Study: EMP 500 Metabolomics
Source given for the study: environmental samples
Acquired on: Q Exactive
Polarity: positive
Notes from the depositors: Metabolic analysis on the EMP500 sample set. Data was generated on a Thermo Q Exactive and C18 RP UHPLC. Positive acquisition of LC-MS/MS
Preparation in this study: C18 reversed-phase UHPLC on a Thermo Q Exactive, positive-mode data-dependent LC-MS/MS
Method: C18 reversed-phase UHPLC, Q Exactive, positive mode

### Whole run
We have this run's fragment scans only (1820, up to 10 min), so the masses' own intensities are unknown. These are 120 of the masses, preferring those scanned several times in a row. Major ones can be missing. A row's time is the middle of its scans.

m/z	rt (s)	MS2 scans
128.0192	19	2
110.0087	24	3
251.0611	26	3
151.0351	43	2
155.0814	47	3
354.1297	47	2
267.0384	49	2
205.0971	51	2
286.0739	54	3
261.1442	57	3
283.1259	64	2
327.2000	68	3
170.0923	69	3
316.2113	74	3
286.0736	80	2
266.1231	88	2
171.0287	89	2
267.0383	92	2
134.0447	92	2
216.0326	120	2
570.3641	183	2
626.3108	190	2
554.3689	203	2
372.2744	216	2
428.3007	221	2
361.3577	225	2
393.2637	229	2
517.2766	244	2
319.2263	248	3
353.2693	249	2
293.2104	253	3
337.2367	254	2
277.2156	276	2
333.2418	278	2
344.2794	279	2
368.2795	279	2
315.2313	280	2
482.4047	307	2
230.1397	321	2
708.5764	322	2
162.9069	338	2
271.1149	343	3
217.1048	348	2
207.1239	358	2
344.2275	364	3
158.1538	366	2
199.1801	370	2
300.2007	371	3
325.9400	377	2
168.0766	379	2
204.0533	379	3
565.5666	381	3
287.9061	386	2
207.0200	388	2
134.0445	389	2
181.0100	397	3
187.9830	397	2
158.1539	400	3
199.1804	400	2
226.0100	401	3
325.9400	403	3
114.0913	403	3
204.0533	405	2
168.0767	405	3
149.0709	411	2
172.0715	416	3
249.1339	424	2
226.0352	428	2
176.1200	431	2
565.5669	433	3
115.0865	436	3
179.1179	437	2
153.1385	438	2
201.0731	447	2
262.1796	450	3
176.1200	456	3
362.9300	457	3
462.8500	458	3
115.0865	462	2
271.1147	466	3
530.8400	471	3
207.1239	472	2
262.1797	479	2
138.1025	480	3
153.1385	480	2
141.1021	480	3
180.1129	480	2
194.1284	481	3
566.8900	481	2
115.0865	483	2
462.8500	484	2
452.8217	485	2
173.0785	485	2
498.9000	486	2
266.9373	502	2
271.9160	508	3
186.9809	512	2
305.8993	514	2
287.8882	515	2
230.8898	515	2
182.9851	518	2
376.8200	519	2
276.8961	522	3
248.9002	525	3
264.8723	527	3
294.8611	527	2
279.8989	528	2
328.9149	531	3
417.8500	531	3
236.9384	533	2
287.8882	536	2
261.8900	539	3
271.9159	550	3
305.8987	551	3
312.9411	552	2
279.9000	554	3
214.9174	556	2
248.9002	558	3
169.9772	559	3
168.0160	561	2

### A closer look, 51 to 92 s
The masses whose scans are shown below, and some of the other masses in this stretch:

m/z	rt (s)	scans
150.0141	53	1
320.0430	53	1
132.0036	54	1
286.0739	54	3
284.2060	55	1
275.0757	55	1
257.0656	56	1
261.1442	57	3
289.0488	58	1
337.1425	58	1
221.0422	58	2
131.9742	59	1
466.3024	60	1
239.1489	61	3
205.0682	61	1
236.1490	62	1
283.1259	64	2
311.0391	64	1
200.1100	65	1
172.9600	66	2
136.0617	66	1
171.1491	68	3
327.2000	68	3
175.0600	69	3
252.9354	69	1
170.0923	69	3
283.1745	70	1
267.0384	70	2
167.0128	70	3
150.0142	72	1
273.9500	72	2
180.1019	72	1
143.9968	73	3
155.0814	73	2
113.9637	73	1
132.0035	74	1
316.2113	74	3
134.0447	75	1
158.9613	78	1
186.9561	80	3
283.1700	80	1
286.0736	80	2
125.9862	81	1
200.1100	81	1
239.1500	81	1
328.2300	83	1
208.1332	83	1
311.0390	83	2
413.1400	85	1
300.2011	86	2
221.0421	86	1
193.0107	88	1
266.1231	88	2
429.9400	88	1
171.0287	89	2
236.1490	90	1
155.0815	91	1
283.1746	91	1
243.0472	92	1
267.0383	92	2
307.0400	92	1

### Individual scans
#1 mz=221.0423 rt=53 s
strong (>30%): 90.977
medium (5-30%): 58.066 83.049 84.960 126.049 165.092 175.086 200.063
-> Ion formula probably C9H10NaO5+. Another ion of the same compound would help confirm this. Much of the strong signal is not assigned to this ion.

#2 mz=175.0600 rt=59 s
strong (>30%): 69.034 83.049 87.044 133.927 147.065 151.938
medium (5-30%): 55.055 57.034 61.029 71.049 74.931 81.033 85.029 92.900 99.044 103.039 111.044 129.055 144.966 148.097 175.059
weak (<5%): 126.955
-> C7H11O5+; most likely C7H10O5 as [M+H]+. No structure assigned.
Peak assignments:
55.055 = C4H7+
57.034 = C3H5O+
61.029 = C2H5O2+
69.034 = C4H5O+
71.049 = C4H7O+
81.033 = C5H5O+ (loss of C2H6O4)
83.049 = C5H7O+ (loss of C2H4O4)
85.029 = C4H5O2+ (loss of C3H6O3)
87.044 = C4H7O2+ (loss of C3H4O3)
99.044 = C5H7O2+ (loss of C2H4O3)
103.039 = C4H7O3+ (loss of C3H4O2)
111.044 = C6H7O2+ (loss of CH2O2 + H2O)
129.055 = C6H9O3+ (loss of CH2O2)
147.065 = C6H11O4+ (loss of CO)
175.059 = precursor
Chance of each structure:
O=COC1COC2C(O)COC12 as [M+H]+, p=0.41
[2-(3,4-dihydroxyoxolan-2-yl)-2-hydroxyethyl] formate, O=COCC(O)C1OCC(O)C1O as [M+H-H2O]+, p=0.06
3,5,10,11-tetraoxatricyclo[6.2.1.02,6]undecan-7-ol, OC1C2COC(O2)C2OCOC12 as [M+H]+, p=0.06
something else, p=0.47

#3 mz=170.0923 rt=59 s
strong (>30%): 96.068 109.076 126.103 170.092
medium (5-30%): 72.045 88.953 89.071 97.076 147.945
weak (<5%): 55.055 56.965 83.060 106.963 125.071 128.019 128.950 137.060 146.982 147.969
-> C7H11N3O2, [M+H]+: 3-methylhistidine or an isomer (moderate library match). Cn1cncc1CC(N)C(=O)O Alternative with the same formula: 1-Methyl-L-histidine (Cn1cnc(CC(N)C(=O)O)c1).
Peak assignments:
83.060 = C4H7N2+ (loss of C3H5NO2)
97.076 = C5H9N2+ (loss of C2H3NO2)
109.076 = C6H9N2+ (loss of CH3NO2)
125.071 = C6H9N2O+ (loss of CH3NO)
126.103 = C6H12N3+ (loss of CO2)
170.092 = precursor

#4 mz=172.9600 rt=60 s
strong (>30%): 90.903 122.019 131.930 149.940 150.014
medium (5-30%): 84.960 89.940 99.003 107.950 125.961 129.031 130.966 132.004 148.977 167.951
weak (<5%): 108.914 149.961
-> Likely inorganic or metal-containing ion.

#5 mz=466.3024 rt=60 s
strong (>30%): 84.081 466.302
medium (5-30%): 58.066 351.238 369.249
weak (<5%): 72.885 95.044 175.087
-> Low-mass fragments fit 84.081 C5H10N+, 58.066 C3H8N+. Possible markers: 84.081 (lysine or pipecolate immonium). Ranked ion formulas (unconfirmed): C22H44NO9+ 0.18.

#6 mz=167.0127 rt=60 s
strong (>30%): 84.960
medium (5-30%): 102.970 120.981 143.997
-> Likely inorganic or metal-containing ion.

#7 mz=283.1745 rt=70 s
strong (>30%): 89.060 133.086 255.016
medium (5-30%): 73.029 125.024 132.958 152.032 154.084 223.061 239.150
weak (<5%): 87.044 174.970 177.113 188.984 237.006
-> Ion formula C12H27O7+; adduct and structure open. Possibly formed in the source.
Peak assignments:
73.029 = C3H5O2+
87.044 = C4H7O2+
89.060 = C4H9O2+
125.024 = C6H5O3+
133.086 = C6H13O3+
177.113 = C8H17O4+
239.150 = C10H23O6+ (loss of C2H4O)

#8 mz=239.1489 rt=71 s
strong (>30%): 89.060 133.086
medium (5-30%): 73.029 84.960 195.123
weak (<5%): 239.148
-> Ion formula C10H23O6+; adduct and structure open. Possibly formed in the source.
Peak assignments:
73.029 = C3H5O2+
89.060 = C4H9O2+
133.086 = C6H13O3+
195.123 = C8H19O5+ (loss of C2H4O)
239.148 = precursor

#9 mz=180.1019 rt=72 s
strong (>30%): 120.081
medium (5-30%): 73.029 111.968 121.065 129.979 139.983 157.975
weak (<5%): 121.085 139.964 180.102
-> Best structure, with high confidence: Methyl l-phenylalaninate, COC(=O)C(N)Cc1ccccc1 (C10H13NO2, [M+H]+).
Peak assignments:
73.029 = C3H5O2+
120.081 = C8H10N+ phenylalanine immonium
121.065 = C8H9O+ (loss of C2H5NO)
180.102 = precursor
Chance of each structure for C10H13NO2 [M+H]+:
Methyl l-phenylalaninate, COC(=O)C(N)Cc1ccccc1, p=0.98
something else, p=0.02

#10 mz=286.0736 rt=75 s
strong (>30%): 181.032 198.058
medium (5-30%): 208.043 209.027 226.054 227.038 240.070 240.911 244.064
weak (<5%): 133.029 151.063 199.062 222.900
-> C12H16NO5S+; most likely C12H15NO5S as [M+H]+. No structure assigned. Likely class: Carboxylic acids and derivatives.
Peak assignments:
133.029 = C8H5O2+
181.032 = C9H9O2S+
198.058 = C9H12NO2S+ (loss of C3H4O3)
208.043 = C10H10NO2S+ (loss of C2H6O3)
209.027 = C10H9O3S+ (loss of C2H7NO2)
226.054 = C10H12NO3S+ (loss of C2H4O2)
227.038 = C10H11O4S+ (loss of C2H5NO)
244.064 = C10H14NO4S+ (loss of C2H2O)

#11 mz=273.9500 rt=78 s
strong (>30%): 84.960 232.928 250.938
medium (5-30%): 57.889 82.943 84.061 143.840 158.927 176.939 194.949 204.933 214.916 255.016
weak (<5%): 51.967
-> Likely inorganic or metal-containing ion.

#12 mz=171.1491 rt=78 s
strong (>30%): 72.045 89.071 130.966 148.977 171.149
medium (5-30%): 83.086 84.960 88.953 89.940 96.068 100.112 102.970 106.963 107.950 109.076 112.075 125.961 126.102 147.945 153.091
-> C9H19N2O+; most likely C9H18N2O as [M+H]+. No structure assigned. Much of the strong signal is not assigned to this ion.

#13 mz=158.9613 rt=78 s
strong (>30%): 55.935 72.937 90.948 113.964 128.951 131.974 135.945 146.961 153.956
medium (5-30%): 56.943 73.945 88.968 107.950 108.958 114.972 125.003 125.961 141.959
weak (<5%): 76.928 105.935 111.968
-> Likely salt cluster ion.

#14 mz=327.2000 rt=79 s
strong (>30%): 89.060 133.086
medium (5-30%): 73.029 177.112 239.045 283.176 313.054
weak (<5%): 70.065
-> Likely heptaethylene glycol, OCCOCCOCCOCCOCCOCCOCCO (C14H30O8, [M+H]+).
Peak assignments:
73.029 = C3H5O2+
89.060 = C4H9O2+ (piece *CCOCCO)
133.086 = C6H13O3+ (piece *CCOCCOCCO)
177.112 = C8H17O4+ (piece *CCOCCOCCOCCO)
283.176 = C12H27O7+ (loss of C2H4O)
Chance of each structure for C14H30O8 [M+H]+:
heptaethylene glycol, OCCOCCOCCOCCOCCOCCOCCO, p=0.72
something else, p=0.28

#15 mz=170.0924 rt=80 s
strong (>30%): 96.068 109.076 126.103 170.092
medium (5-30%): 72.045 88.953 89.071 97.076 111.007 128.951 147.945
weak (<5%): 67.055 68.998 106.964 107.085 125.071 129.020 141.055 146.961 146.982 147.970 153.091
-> [M+H]+ of C7H11N3O2; a weak lead is 3-methylhistidine, Cn1cncc1CC(N)C(=O)O or something close to it. Likely class: Carboxylic acids and derivatives.
Peak assignments:
67.055 = C5H7+
68.998 = C3HO2+
72.045 = C3H6NO+ (loss of C4H6N2O)
89.071 = C3H9N2O+ (loss of C4H3NO)
97.076 = C5H9N2+ (loss of C2H3NO2)
109.076 = C6H9N2+ (loss of CH3NO2)
125.071 = C6H9N2O+ (loss of CH3NO)
126.103 = C6H12N3+ (loss of CO2)
170.092 = precursor
Chance of each structure for C7H11N3O2 [M+H]+:
3-methylhistidine, Cn1cncc1CC(N)C(=O)O, p=0.44
1-Methyl-L-histidine, Cn1cnc(CC(N)C(=O)O)c1, p=0.03
something else, p=0.53

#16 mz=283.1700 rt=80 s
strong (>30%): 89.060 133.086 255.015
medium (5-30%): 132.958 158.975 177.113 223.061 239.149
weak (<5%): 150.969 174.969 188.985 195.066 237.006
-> Low-mass fragments fit 133.086 C6H13O3+, 89.060 C4H9O2+. Possible markers: 133.086 (polyethylene glycol unit), 89.060 (polyethylene glycol unit).

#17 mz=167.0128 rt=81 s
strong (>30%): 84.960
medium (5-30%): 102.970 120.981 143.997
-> Likely inorganic or metal-containing ion.

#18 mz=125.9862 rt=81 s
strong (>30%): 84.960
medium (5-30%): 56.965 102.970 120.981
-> Reads as calcium adduct ion (CaC3H4NO2+).

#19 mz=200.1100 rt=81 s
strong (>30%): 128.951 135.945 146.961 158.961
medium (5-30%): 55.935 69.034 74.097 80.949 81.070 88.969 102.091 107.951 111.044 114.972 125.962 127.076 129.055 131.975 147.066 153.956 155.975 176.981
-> Low-mass fragments fit 102.091 C5H12NO+, 81.070 C6H9+, 74.097 C4H12N+, 69.034 C4H5O+.

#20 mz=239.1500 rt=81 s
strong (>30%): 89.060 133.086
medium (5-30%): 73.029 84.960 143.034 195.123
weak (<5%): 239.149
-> Likely pentaethylene glycol, OCCOCCOCCOCCOCCO (C10H22O6, [M+H]+).
Peak assignments:
73.029 = C3H5O2+
89.060 = C4H9O2+ (piece *CCOCCO)
133.086 = C6H13O3+ (piece *CCOCCOCCO)
195.123 = C8H19O5+ (loss of C2H4O)
239.149 = precursor
Chance of each structure for C10H22O6 [M+H]+:
pentaethylene glycol, OCCOCCOCCOCCOCCO, p=0.86
something else, p=0.14

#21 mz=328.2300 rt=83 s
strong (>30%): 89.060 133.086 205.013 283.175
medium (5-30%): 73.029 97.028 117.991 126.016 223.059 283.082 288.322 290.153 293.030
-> Low-mass fragments fit 89.060 C4H9O2+, 73.029 C3H5O2+. Possible markers: 89.060 (polyethylene glycol unit).

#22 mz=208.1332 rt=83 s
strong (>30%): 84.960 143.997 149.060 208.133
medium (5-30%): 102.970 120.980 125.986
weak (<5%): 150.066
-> Ion formula probably C12H18NO2+. Much of the strong signal is not assigned to this ion.

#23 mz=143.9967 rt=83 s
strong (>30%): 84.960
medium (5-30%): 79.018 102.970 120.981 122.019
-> Likely inorganic or metal-containing ion.

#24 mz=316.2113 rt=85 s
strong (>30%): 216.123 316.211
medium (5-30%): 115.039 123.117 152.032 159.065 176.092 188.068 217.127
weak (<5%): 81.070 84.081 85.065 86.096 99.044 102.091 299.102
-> Tentatively COC(=O)CCC(=O)OCCN1C(C)(C)CC(O)CC1(C)C (C16H29NO5, [M+H]+).
Peak assignments:
81.070 = C6H9+
84.081 = C5H10N+
85.065 = C5H9O+
86.096 = C5H12N+
99.044 = C5H7O2+
102.091 = C5H12NO+
115.039 = C5H7O3+
123.117 = C9H15+
159.065 = C7H11O4+
176.092 = C7H14NO4+
216.123 = C10H18NO4+
316.211 = precursor
Chance of each structure for C16H29NO5 [M+H]+:
COC(=O)CCC(=O)OCCN1C(C)(C)CC(O)CC1(C)C, p=0.63
C=C(CC(=O)OC)OOCCN1C(C)(C)CC(O)CC1(C)C, p=0.06
COC(=O)CCC(=O)OCCN1C(C)(C)CCC(O)C1(C)C, p=0.03
something else, p=0.28

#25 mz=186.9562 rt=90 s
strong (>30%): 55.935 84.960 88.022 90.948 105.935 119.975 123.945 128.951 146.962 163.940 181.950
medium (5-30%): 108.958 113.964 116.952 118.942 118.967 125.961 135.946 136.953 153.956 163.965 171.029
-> Likely inorganic or metal-containing ion.

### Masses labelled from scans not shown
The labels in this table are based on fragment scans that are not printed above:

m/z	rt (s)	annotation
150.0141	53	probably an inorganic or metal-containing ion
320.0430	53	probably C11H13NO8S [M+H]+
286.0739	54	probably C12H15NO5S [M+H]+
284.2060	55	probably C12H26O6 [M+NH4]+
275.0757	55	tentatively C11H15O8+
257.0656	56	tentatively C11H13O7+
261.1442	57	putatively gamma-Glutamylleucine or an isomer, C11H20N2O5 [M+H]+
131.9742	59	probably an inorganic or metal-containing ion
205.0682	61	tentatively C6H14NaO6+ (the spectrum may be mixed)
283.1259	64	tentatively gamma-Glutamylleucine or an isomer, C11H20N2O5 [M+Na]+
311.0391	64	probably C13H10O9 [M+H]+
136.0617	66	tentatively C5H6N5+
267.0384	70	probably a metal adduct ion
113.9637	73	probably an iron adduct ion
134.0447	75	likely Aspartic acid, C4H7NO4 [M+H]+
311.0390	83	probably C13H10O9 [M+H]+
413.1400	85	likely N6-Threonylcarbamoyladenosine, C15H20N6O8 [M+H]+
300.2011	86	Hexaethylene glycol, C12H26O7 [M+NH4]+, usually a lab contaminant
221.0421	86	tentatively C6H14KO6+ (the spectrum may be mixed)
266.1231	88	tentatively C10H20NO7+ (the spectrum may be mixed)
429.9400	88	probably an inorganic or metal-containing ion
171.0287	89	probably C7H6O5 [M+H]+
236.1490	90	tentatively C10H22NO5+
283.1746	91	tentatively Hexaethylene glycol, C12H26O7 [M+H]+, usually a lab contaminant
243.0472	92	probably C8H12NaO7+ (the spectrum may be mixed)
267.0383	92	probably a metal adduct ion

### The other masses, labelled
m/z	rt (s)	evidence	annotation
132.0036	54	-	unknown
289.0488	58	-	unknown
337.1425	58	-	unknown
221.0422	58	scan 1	tentatively C9H10NaO5+ (the spectrum may be mixed)
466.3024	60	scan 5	unknown
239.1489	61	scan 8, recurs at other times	C10H23O6+ (perhaps background, or a peak's tail)
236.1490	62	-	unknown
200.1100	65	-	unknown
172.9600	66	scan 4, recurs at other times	probably an inorganic or metal-containing ion (perhaps background, or a peak's tail)
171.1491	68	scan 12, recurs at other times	probably C9H18N2O [M+H]+ (the spectrum may be mixed) (perhaps background, or a peak's tail)
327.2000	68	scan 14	likely heptaethylene glycol, C14H30O8 [M+H]+, usually a lab contaminant
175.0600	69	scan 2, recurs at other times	probably C7H10O5 [M+H]+ (perhaps background, or a peak's tail)
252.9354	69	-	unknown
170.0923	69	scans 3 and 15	tentatively 3-methylhistidine or an isomer, C7H11N3O2 [M+H]+
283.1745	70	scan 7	C12H27O7+
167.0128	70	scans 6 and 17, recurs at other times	probably an inorganic or metal-containing ion (perhaps background, or a peak's tail)
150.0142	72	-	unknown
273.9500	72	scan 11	probably an inorganic or metal-containing ion
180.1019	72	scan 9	Methyl l-phenylalaninate, C10H13NO2 [M+H]+
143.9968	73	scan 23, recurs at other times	probably an inorganic or metal-containing ion (perhaps background, or a peak's tail)
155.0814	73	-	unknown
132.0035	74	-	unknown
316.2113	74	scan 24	tentatively COC(=O)CCC(=O)OCCN1C(C)(C)CC(O)CC1(C)C, C16H29NO5 [M+H]+, usually a lab contaminant
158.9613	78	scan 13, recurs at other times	probably a salt cluster ion (perhaps background, or a peak's tail)
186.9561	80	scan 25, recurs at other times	probably an inorganic or metal-containing ion (perhaps background, or a peak's tail)
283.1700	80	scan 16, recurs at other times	unknown (perhaps background, or a peak's tail)
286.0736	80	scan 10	probably C12H15NO5S [M+H]+
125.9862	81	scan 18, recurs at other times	probably a calcium adduct ion (perhaps background, or a peak's tail)
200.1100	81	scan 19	unknown
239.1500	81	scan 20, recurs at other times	likely pentaethylene glycol, C10H22O6 [M+H]+, usually a lab contaminant (perhaps background, or a peak's tail)
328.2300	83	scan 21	unknown
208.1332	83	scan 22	tentatively C12H18NO2+ (the spectrum may be mixed)
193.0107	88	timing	probably [M+Na]+ of the molecule that gives 171.0287 (C7H6O5)
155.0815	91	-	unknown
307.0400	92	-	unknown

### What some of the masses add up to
- At 89 s, 2 masses probably come from one molecule, C7H6O5: 171.0287 [M+H]+ and 193.0107 [M+Na]+.